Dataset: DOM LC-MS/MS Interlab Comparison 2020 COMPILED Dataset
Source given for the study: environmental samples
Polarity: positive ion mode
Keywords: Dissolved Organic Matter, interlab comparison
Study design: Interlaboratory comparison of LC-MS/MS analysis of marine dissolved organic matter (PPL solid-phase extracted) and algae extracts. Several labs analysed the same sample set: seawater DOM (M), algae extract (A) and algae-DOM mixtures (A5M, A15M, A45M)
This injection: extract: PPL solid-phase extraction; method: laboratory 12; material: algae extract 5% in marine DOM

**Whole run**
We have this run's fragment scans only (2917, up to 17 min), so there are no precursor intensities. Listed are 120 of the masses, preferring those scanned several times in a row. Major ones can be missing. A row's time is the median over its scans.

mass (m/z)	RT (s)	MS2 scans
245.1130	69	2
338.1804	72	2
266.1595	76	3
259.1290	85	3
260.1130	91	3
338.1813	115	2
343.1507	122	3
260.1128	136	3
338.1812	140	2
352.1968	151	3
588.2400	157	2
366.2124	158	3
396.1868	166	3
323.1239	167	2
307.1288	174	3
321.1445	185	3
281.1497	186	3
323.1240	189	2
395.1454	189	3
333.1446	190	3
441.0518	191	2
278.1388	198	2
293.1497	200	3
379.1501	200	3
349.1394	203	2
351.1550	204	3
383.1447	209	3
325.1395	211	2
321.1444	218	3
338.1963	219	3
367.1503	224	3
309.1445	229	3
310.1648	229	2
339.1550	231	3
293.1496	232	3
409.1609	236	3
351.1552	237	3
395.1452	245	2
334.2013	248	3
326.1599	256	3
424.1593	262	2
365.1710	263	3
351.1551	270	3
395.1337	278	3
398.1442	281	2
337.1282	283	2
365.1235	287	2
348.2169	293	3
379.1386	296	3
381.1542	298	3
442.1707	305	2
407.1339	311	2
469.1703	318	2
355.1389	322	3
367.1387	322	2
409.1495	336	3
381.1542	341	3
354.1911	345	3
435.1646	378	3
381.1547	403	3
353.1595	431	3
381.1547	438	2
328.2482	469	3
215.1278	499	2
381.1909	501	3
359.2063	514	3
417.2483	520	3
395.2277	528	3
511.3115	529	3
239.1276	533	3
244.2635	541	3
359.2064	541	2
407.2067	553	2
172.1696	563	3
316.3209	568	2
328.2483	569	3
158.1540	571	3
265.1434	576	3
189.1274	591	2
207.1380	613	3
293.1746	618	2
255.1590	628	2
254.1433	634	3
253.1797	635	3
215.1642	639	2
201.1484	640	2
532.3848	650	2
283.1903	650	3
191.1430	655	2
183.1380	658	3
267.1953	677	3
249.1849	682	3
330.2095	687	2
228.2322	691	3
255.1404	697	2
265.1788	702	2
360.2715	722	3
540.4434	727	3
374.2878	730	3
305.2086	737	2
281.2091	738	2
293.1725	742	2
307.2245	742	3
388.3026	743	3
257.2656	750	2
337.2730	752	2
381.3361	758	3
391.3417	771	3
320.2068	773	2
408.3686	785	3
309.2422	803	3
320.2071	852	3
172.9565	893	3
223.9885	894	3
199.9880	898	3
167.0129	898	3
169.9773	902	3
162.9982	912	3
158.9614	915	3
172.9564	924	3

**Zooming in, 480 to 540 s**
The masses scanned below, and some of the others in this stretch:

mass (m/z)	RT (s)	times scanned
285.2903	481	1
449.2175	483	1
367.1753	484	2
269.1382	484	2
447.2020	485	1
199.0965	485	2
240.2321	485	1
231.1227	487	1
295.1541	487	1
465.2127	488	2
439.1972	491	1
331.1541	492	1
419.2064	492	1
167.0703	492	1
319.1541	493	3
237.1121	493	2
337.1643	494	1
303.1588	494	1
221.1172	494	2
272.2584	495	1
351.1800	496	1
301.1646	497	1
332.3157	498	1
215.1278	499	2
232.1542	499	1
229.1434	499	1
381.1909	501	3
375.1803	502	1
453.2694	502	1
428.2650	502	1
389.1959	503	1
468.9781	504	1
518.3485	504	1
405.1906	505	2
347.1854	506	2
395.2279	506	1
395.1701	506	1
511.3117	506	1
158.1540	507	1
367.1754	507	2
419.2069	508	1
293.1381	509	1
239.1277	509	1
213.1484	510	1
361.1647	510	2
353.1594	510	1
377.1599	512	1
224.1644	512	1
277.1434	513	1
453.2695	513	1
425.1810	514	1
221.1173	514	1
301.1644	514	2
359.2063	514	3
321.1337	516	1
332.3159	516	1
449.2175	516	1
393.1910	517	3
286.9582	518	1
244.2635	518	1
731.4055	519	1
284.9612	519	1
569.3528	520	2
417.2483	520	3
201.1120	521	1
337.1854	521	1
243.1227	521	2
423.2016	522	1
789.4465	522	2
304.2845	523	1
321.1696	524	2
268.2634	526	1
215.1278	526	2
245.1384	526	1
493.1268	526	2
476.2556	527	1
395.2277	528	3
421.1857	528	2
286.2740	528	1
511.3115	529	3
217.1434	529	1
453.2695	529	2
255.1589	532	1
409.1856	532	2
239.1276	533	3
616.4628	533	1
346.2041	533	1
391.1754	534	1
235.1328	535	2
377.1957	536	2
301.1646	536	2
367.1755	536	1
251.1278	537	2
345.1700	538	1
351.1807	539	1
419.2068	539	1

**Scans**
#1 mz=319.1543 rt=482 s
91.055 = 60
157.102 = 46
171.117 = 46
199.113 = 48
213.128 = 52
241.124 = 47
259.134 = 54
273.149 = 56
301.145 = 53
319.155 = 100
Ion formula C18H23O5+; adduct and structure open.
Fragment ions: m/z 91.055 C7H7+ | m/z 157.102 C12H13+ | m/z 171.117 C13H15+ | m/z 199.113 C14H15O+ | m/z 213.128 C15H17O+ | m/z 241.124 C16H17O2+ loss of C2H6O3 | m/z 259.134 C16H19O3+ loss of C2H4O2 | m/z 319.155 C18H23O5+ precursor

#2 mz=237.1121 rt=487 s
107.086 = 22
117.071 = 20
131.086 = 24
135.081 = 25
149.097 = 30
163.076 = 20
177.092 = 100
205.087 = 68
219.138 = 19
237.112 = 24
Ion formula C13H17O4+; adduct and structure open.
Fragment ions: m/z 107.086 C8H11+ | m/z 117.071 C9H9+ | m/z 131.086 C10H11+ | m/z 149.097 C10H13O+ loss of C3H4O3 | m/z 163.076 C10H11O2+ loss of C3H6O2 | m/z 177.092 C11H13O2+ loss of C2H4O2 | m/z 205.087 C12H13O3+ loss of CH4O | m/z 237.112 C13H17O4+ precursor

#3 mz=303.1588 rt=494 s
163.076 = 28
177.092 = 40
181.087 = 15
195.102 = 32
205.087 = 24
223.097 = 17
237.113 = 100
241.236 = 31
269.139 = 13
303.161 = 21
Ion formula C18H23O4+; adduct and structure open.
Fragment ions: m/z 163.076 C10H11O2+ | m/z 177.092 C11H13O2+ | m/z 181.087 C10H13O3+ | m/z 195.102 C11H15O3+ | m/z 205.087 C12H13O3+ loss of C6H10O | m/z 223.097 C12H15O4+ loss of C6H8 | m/z 237.113 C13H17O4+ loss of C5H6 | m/z 303.161 C18H23O4+ precursor

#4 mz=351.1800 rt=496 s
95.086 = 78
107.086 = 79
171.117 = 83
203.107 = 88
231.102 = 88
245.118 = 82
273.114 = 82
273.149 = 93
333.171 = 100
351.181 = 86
Ion C19H27O6+, likely [M+H]+ of C19H26O6; structure open.
Fragment ions: m/z 95.086 C7H11+ | m/z 107.086 C8H11+ | m/z 171.117 C13H15+ | m/z 203.107 C13H15O2+ | m/z 245.118 C15H17O3+ | m/z 273.114 C16H17O4+ | m/z 333.171 C19H25O5+ loss of H2O | m/z 351.181 C19H27O6+ precursor

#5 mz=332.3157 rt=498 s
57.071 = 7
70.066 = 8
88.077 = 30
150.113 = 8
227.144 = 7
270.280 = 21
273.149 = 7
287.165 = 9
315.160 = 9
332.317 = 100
Tentative composition C19H42NO3+.

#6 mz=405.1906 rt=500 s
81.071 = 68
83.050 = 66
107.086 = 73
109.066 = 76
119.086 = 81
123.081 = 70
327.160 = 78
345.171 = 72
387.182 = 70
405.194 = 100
Ion C22H29O7+, likely [M+H]+ of C22H28O7; structure open.
Fragment ions: m/z 81.071 C6H9+ | m/z 83.050 C5H7O+ | m/z 107.086 C8H11+ | m/z 109.066 C7H9O+ | m/z 119.086 C9H11+ | m/z 345.171 C20H25O5+ loss of C2H4O2 | m/z 387.182 C22H27O6+ loss of H2O | m/z 405.194 C22H29O7+ precursor

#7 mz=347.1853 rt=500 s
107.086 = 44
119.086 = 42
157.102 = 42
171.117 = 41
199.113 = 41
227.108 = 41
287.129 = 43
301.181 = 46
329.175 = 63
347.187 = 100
Ion C20H27O5+, likely [M+H]+ of C20H26O5; structure open.
Fragment ions: m/z 107.086 C8H11+ | m/z 119.086 C9H11+ | m/z 157.102 C12H13+ | m/z 171.117 C13H15+ | m/z 199.113 C14H15O+ | m/z 227.108 C15H15O2+ | m/z 287.129 C17H19O4+ loss of C3H8O | m/z 301.181 C19H25O3+ loss of CH2O2 | m/z 347.187 C20H27O5+ precursor

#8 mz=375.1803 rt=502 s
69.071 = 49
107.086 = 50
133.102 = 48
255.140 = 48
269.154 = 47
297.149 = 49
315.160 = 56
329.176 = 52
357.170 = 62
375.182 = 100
Ion C21H27O6+, likely [M+H]+ of C21H26O6; structure open.
Fragment ions: m/z 69.071 C5H9+ | m/z 107.086 C8H11+ | m/z 255.140 C17H19O2+ | m/z 375.182 C21H27O6+ precursor

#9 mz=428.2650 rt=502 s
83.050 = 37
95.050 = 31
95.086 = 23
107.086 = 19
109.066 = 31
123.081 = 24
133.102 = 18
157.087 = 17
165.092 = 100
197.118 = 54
Ion C22H38NO7+, likely [M+H]+ of C22H37NO7; structure open.
Fragment ions: m/z 83.050 C5H7O+ | m/z 95.050 C6H7O+ | m/z 95.086 C7H11+ | m/z 107.086 C8H11+ | m/z 109.066 C7H9O+ | m/z 157.087 C8H13O3+ | m/z 165.092 C10H13O2+ | m/z 197.118 C11H17O3+

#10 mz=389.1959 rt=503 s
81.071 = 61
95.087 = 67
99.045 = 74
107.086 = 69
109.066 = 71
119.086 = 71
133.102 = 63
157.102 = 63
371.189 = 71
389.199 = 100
Ion formula C22H29O6+; adduct and structure open.
Fragment ions: m/z 81.071 C6H9+ | m/z 95.087 C7H11+ | m/z 99.045 C5H7O2+ | m/z 107.086 C8H11+ | m/z 109.066 C7H9O+ | m/z 119.086 C9H11+ | m/z 157.102 C12H13+ | m/z 371.189 C22H27O5+ loss of H2O | m/z 389.199 C22H29O6+ precursor

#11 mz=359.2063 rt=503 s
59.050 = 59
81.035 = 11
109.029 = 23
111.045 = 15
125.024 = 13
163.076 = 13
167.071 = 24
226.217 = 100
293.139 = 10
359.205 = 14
Tentative composition C18H31O7+.
Fragment ions: m/z 59.050 C3H7O+ | m/z 81.035 C5H5O+ | m/z 109.029 C6H5O2+ | m/z 111.045 C6H7O2+ | m/z 125.024 C6H5O3+ | m/z 163.076 C10H11O2+ | m/z 167.071 C9H11O3+ | m/z 359.205 C18H31O7+ precursor

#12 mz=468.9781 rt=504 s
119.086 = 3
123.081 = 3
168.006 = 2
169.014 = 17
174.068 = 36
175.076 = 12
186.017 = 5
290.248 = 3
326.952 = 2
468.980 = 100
Low-mass fragments fit 119.086 C9H11+. No confident formula. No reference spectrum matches.

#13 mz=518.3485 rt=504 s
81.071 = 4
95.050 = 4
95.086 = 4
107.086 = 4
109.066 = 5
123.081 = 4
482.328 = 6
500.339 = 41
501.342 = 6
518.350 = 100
Tentative composition C30H48NO6+.

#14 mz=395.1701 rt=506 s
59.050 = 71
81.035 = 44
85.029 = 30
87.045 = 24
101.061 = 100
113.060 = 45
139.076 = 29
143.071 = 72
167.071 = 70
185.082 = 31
Ion C20H27O8+, likely [M+H]+ of C20H26O8; structure open.
Fragment ions: m/z 59.050 C3H7O+ | m/z 81.035 C5H5O+ | m/z 85.029 C4H5O2+ | m/z 87.045 C4H7O2+ | m/z 101.061 C5H9O2+ | m/z 113.060 C6H9O2+ | m/z 139.076 C8H11O2+ | m/z 143.071 C7H11O3+ | m/z 167.071 C9H11O3+ | m/z 185.082 C9H13O4+

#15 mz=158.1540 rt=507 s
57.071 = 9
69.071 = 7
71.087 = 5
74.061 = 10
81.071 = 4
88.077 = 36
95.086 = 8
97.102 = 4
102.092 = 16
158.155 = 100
Ion C9H20NO+, likely [M+H]+ of C9H19NO; structure open.
Fragment ions: m/z 57.071 C4H9+ | m/z 69.071 C5H9+ loss of C4H11NO | m/z 71.087 C5H11+ loss of C4H9NO | m/z 74.061 C3H8NO+ loss of C6H12 | m/z 81.071 C6H9+ | m/z 88.077 C4H10NO+ loss of C5H10 | m/z 95.086 C7H11+ | m/z 97.102 C7H13+ loss of C2H7NO | m/z 102.092 C5H12NO+ loss of C4H8 | m/z 158.155 C9H20NO+ precursor
Chance of each structure for C9H19NO [M+H]+: Nonanamide, CCCCCCCCC(N)=O (32%) | none of these (68%)

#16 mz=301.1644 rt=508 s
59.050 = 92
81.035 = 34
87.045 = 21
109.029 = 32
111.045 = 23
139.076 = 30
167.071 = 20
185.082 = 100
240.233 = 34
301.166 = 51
Ion C15H25O6+, likely [M+H]+ of C15H24O6; structure open.
Fragment ions: m/z 59.050 C3H7O+ | m/z 81.035 C5H5O+ | m/z 87.045 C4H7O2+ | m/z 109.029 C6H5O2+ | m/z 111.045 C6H7O2+ | m/z 139.076 C8H11O2+ | m/z 167.071 C9H11O3+ | m/z 185.082 C9H13O4+ | m/z 301.166 C15H25O6+ precursor
Chance of each structure for C15H24O6 [M+H]+: CC1(C)OC2C3OC(C)(C)OC3C3OC(C)(C)OC3C2O1 (14%) | C=CCOCC1OC2OC(C)(C)OC2C2OC(C)(C)OC12 (4%) | none of these (82%)

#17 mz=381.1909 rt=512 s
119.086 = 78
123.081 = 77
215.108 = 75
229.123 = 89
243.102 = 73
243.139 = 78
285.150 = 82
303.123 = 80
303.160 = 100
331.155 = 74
Ion C20H29O7+, likely [M+H]+ of C20H28O7; structure open.
Fragment ions: m/z 119.086 C9H11+ | m/z 215.108 C14H15O2+ | m/z 229.123 C15H17O2+ | m/z 285.150 C18H21O3+

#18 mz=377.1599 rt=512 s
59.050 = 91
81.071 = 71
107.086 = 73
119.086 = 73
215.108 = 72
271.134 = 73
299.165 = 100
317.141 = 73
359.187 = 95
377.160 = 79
Ion formula C20H25O7+; adduct and structure open.
Fragment ions: m/z 59.050 C3H7O+ | m/z 81.071 C6H9+ | m/z 107.086 C8H11+ | m/z 119.086 C9H11+ | m/z 215.108 C14H15O2+ | m/z 271.134 C17H19O3+ | m/z 317.141 C18H21O5+ loss of C2H4O2 | m/z 377.160 C20H25O7+ precursor

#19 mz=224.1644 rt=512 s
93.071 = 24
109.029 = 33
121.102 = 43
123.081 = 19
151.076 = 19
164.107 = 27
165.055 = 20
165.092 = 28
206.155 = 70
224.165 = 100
Ion formula C13H22NO2+; adduct and structure open.
Fragment ions: m/z 93.071 C7H9+ | m/z 109.029 C6H5O2+ | m/z 151.076 C9H11O2+ loss of C4H11N | m/z 164.107 C10H14NO+ loss of C3H8O | m/z 165.092 C10H13O2+ loss of C3H9N | m/z 206.155 C13H20NO+ loss of H2O | m/z 224.165 C13H22NO2+ precursor

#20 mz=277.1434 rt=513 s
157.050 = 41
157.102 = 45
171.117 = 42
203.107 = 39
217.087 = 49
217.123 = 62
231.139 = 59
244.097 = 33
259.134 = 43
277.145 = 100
Ion formula C16H21O4+; adduct and structure open.
Fragment ions: m/z 157.050 C7H9O4+ | m/z 157.102 C12H13+ | m/z 171.117 C13H15+ | m/z 203.107 C13H15O2+ loss of C3H6O2 | m/z 217.087 C13H13O3+ loss of C3H8O | m/z 231.139 C15H19O2+ loss of CH2O2 | m/z 259.134 C16H19O3+ loss of H2O | m/z 277.145 C16H21O4+ precursor

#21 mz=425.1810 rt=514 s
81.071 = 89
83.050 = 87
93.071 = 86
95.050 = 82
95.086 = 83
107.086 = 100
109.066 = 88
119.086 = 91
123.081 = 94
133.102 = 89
Tentative composition C21H29O9+.
Fragment ions: m/z 81.071 C6H9+ | m/z 83.050 C5H7O+ | m/z 93.071 C7H9+ | m/z 95.050 C6H7O+ | m/z 95.086 C7H11+ | m/z 107.086 C8H11+ | m/z 109.066 C7H9O+ | m/z 119.086 C9H11+

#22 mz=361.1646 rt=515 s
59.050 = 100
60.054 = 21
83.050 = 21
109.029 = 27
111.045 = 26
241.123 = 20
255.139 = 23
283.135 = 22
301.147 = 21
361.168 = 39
Ion C20H25O6+, likely [M+H]+ of C20H24O6; structure open.
Fragment ions: m/z 59.050 C3H7O+ | m/z 83.050 C5H7O+ | m/z 109.029 C6H5O2+ | m/z 111.045 C6H7O2+ | m/z 241.123 C16H17O2+ | m/z 255.139 C17H19O2+ | m/z 283.135 C18H19O3+ loss of C2H6O3 | m/z 361.168 C20H25O6+ precursor

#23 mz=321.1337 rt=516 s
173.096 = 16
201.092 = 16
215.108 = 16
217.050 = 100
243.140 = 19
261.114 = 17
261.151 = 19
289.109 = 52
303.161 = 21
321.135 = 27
Ion C17H21O6+, likely [M+H]+ of C17H20O6; structure open.
Fragment ions: m/z 173.096 C12H13O+ | m/z 201.092 C13H13O2+ | m/z 215.108 C14H15O2+ | m/z 217.050 C12H9O4+ | m/z 243.140 C16H19O2+ loss of CH2O4 | m/z 261.114 C15H17O4+ loss of C2H4O2 | m/z 289.109 C16H17O5+ loss of CH4O | m/z 321.135 C17H21O6+ precursor

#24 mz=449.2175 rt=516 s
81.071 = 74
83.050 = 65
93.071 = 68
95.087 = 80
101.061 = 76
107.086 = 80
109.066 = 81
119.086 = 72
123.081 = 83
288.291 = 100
Ion C24H33O8+, likely [M+H]+ of C24H32O8; structure open.
Fragment ions: m/z 81.071 C6H9+ | m/z 83.050 C5H7O+ | m/z 93.071 C7H9+ | m/z 95.087 C7H11+ | m/z 101.061 C5H9O2+ | m/z 107.086 C8H11+ | m/z 109.066 C7H9O+ | m/z 119.086 C9H11+

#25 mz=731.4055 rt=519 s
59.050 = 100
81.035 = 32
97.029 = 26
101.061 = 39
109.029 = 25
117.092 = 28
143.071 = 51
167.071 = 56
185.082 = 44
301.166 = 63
Low-mass fragments fit 143.071 C7H11O3+, 117.092 C6H13O2+, 109.029 C6H5O2+, 101.061 C5H9O2+, 97.029 C5H5O2+, 81.035 C5H5O+. No confident formula. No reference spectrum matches.

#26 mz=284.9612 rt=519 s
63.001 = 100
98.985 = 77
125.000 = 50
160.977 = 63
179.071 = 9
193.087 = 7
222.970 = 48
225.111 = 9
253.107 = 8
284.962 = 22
[M+H]+ of Tris(2-chloroethyl) phosphate (C6H12Cl3O4P); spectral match. O=P(OCCCl)(OCCCl)OCCCl.
Fragment ions: m/z 222.970 C4H10Cl2O4P+ loss of C2H3Cl | m/z 284.962 C6H13Cl3O4P+ precursor

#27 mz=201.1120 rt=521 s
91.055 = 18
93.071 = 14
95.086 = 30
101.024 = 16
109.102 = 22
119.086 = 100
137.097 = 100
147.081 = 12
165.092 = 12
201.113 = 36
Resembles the [M+H]+ spectrum of Hydroxysebacic acid (O=C(O)CCCCCCC(O)CC(=O)O, m/z 219.1227); the precursor differs by -H2O. That gives C10H17O4+. Likely change: water lost: an anhydro form, or an in-source dehydration ion of the same compound. The link is tentative.
Fragment ions: m/z 91.055 C7H7+ | m/z 93.071 C7H9+ | m/z 95.086 C7H11+ | m/z 101.024 C4H5O3+ | m/z 109.102 C8H13+ loss of C2H4O4 | m/z 119.086 C9H11+ | m/z 137.097 C9H13O+ loss of CH2O2 + H2O | m/z 147.081 C10H11O+ loss of 3 H2O | m/z 165.092 C10H13O2+ loss of 2 H2O | m/z 201.113 C10H17O4+ precursor

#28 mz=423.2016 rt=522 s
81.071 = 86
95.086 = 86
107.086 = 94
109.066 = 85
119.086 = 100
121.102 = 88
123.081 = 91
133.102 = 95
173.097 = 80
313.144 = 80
Ion C22H31O8+, likely [M+H]+ of C22H30O8; structure open.
Fragment ions: m/z 81.071 C6H9+ | m/z 95.086 C7H11+ | m/z 107.086 C8H11+ | m/z 109.066 C7H9O+ | m/z 119.086 C9H11+ | m/z 173.097 C12H13O+

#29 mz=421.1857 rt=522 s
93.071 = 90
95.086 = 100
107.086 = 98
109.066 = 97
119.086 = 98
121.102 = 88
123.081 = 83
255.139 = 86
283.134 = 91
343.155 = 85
Ion C22H29O8+, likely [M+H]+ of C22H28O8; structure open.
Fragment ions: m/z 93.071 C7H9+ | m/z 95.086 C7H11+ | m/z 107.086 C8H11+ | m/z 109.066 C7H9O+ | m/z 119.086 C9H11+ | m/z 255.139 C17H19O2+

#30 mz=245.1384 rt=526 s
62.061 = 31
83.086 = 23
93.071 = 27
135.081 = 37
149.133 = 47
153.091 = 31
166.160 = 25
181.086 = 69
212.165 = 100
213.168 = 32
Ion C12H21O5+, likely [M+H]+ of C12H20O5; structure open.
Fragment ions: m/z 83.086 C6H11+ | m/z 93.071 C7H9+ | m/z 149.133 C11H17+ loss of CH4O5 | m/z 153.091 C9H13O2+ loss of C3H8O3 | m/z 181.086 C10H13O3+

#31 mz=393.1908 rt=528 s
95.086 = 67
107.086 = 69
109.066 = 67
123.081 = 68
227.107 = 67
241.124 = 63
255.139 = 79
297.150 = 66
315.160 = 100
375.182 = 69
Ion C21H29O7+, likely [M+H]+ of C21H28O7; structure open.
Fragment ions: m/z 95.086 C7H11+ | m/z 107.086 C8H11+ | m/z 109.066 C7H9O+ | m/z 227.107 C15H15O2+ | m/z 241.124 C16H17O2+ | m/z 375.182 C21H27O6+ loss of H2O

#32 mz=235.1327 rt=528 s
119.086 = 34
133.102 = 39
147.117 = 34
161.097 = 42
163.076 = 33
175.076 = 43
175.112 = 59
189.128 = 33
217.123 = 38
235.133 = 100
Neutral losses: H2O to 217.123, CH2O2 to 189.128, C2H4O2 to 175.112. Low-mass fragments fit 119.086 C9H11+. No confident formula. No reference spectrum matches.

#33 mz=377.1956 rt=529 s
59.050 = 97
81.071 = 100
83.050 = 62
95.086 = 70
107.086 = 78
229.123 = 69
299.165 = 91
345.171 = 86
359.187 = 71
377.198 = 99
Ion formula C21H29O6+; adduct and structure open.
Fragment ions: m/z 59.050 C3H7O+ | m/z 81.071 C6H9+ | m/z 83.050 C5H7O+ | m/z 95.086 C7H11+ | m/z 107.086 C8H11+ | m/z 229.123 C15H17O2+ | m/z 345.171 C20H25O5+ loss of CH4O | m/z 377.198 C21H29O6+ precursor

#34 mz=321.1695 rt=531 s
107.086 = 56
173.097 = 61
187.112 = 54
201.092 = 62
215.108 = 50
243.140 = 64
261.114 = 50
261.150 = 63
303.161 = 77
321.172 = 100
Ion formula C18H25O5+; adduct and structure open.
Fragment ions: m/z 107.086 C8H11+ | m/z 173.097 C12H13O+ | m/z 187.112 C13H15O+ | m/z 201.092 C13H13O2+ | m/z 215.108 C14H15O2+ | m/z 243.140 C16H19O2+ loss of C2H6O3 | m/z 261.114 C15H17O4+ loss of C3H8O | m/z 261.150 C16H21O3+ loss of C2H4O2 | m/z 303.161 C18H23O4+ loss of H2O | m/z 321.172 C18H25O5+ precursor

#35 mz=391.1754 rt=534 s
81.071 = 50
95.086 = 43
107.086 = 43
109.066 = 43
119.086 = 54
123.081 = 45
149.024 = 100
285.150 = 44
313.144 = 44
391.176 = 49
Ion C21H27O7+, likely [M+H]+ of C21H26O7; structure open.
Fragment ions: m/z 81.071 C6H9+ | m/z 95.086 C7H11+ | m/z 107.086 C8H11+ | m/z 109.066 C7H9O+ | m/z 119.086 C9H11+ | m/z 149.024 C8H5O3+ | m/z 285.150 C18H21O3+ | m/z 391.176 C21H27O7+ precursor

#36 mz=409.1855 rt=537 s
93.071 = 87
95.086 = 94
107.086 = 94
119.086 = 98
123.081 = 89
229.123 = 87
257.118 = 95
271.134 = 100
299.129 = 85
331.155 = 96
Ion C21H29O8+, likely [M+H]+ of C21H28O8; structure open.
Fragment ions: m/z 93.071 C7H9+ | m/z 95.086 C7H11+ | m/z 107.086 C8H11+ | m/z 119.086 C9H11+ | m/z 229.123 C15H17O2+ | m/z 271.134 C17H19O3+ | m/z 299.129 C18H19O4+

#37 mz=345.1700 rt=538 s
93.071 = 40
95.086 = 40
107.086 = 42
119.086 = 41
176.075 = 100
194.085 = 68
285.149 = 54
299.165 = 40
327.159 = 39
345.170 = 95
Ion formula C20H25O5+; adduct and structure open.
Fragment ions: m/z 93.071 C7H9+ | m/z 95.086 C7H11+ | m/z 107.086 C8H11+ | m/z 119.086 C9H11+ | m/z 345.170 C20H25O5+ precursor

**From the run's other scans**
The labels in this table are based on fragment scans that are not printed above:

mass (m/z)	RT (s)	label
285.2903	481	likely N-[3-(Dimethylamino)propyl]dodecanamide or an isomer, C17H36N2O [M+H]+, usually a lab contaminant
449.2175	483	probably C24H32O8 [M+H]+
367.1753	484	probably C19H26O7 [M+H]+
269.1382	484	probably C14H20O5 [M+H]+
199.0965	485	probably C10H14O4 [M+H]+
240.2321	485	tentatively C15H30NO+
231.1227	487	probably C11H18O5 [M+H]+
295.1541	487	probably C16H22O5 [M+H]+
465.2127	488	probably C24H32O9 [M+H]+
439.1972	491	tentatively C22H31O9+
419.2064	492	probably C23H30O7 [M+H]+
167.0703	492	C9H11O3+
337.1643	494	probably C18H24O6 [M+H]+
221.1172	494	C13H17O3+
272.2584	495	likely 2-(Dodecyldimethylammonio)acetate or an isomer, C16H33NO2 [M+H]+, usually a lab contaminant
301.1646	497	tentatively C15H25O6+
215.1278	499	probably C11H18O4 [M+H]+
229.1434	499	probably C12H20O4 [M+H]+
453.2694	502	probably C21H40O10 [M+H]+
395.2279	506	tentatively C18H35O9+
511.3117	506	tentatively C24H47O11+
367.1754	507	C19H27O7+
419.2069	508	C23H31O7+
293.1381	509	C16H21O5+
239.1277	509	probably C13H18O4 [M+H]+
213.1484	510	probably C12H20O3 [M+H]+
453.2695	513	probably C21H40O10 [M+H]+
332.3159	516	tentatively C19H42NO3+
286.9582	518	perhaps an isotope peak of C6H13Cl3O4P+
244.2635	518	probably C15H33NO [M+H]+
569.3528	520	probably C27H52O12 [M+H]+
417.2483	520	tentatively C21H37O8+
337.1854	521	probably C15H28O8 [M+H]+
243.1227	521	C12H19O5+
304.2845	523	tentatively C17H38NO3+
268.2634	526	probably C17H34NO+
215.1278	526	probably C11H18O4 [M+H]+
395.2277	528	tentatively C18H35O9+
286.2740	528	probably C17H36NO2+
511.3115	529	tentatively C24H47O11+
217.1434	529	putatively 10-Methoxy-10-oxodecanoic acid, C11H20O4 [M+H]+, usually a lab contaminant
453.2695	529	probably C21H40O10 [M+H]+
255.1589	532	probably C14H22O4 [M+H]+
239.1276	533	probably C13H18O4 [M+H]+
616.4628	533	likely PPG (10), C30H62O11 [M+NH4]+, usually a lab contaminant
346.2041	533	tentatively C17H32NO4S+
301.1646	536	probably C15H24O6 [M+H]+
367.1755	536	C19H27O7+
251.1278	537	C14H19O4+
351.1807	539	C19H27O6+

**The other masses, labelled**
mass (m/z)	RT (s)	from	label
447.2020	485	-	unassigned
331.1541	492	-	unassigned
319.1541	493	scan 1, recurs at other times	C18H23O5+ (perhaps background, or a peak's tail)
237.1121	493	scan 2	C13H17O4+
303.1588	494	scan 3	C18H23O4+
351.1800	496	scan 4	probably C19H26O6 [M+H]+
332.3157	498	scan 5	tentatively C19H42NO3+
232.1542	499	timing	probably [M+NH4]+ of the molecule that gives 215.1278 (C11H18O4)
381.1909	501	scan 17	probably C20H28O7 [M+H]+
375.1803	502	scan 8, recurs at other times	probably C21H26O6 [M+H]+ (perhaps background, or a peak's tail)
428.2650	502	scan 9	probably C22H37NO7 [M+H]+
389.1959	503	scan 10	C22H29O6+
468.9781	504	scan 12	unassigned
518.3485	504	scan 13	tentatively C30H48NO6+
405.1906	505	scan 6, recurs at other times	probably C22H28O7 [M+H]+ (perhaps background, or a peak's tail)
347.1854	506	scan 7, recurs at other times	probably C20H26O5 [M+H]+ (perhaps background, or a peak's tail)
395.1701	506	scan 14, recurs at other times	probably C20H26O8 [M+H]+ (perhaps background, or a peak's tail)
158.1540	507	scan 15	probably C9H19NO [M+H]+
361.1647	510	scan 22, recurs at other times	probably C20H24O6 [M+H]+ (perhaps background, or a peak's tail)
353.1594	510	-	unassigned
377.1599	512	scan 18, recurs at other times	C20H25O7+ (perhaps background, or a peak's tail)
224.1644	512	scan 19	C13H22NO2+
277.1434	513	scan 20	C16H21O4+
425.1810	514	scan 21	tentatively C21H29O9+
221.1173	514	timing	probably [M+H-H2O]+ of the molecule that gives 239.1277 (C13H18O4)
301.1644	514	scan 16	probably C15H24O6 [M+H]+
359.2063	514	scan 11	tentatively C18H31O7+
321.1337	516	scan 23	probably C17H20O6 [M+H]+
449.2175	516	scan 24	probably C24H32O8 [M+H]+
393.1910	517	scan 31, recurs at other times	probably C21H28O7 [M+H]+ (perhaps background, or a peak's tail)
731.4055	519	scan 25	unassigned
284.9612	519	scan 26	putatively Tris(2-chloroethyl) phosphate, C6H12Cl3O4P [M+H]+, usually a lab contaminant
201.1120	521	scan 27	C10H17O4+
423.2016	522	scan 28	probably C22H30O8 [M+H]+
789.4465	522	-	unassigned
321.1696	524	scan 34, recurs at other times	C18H25O5+ (perhaps background, or a peak's tail)
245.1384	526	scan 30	probably C12H20O5 [M+H]+
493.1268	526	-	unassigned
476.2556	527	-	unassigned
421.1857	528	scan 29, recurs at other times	probably C22H28O8 [M+H]+ (perhaps background, or a peak's tail)
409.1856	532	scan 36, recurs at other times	probably C21H28O8 [M+H]+ (perhaps background, or a peak's tail)
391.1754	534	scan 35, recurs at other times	probably C21H26O7 [M+H]+ (perhaps background, or a peak's tail)
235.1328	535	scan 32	unassigned
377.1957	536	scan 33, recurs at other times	C21H29O6+ (perhaps background, or a peak's tail)
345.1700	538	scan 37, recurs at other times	C20H25O5+ (perhaps background, or a peak's tail)
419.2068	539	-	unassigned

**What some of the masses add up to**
- At 499 s, 2 masses probably come from one molecule, C11H18O4: 215.1278 [M+H]+ and 232.1542 [M+NH4]+.
- At 509 s, 2 masses probably come from one molecule, C13H18O4: 239.1277 [M+H]+ and 221.1173 [M+H-H2O]+.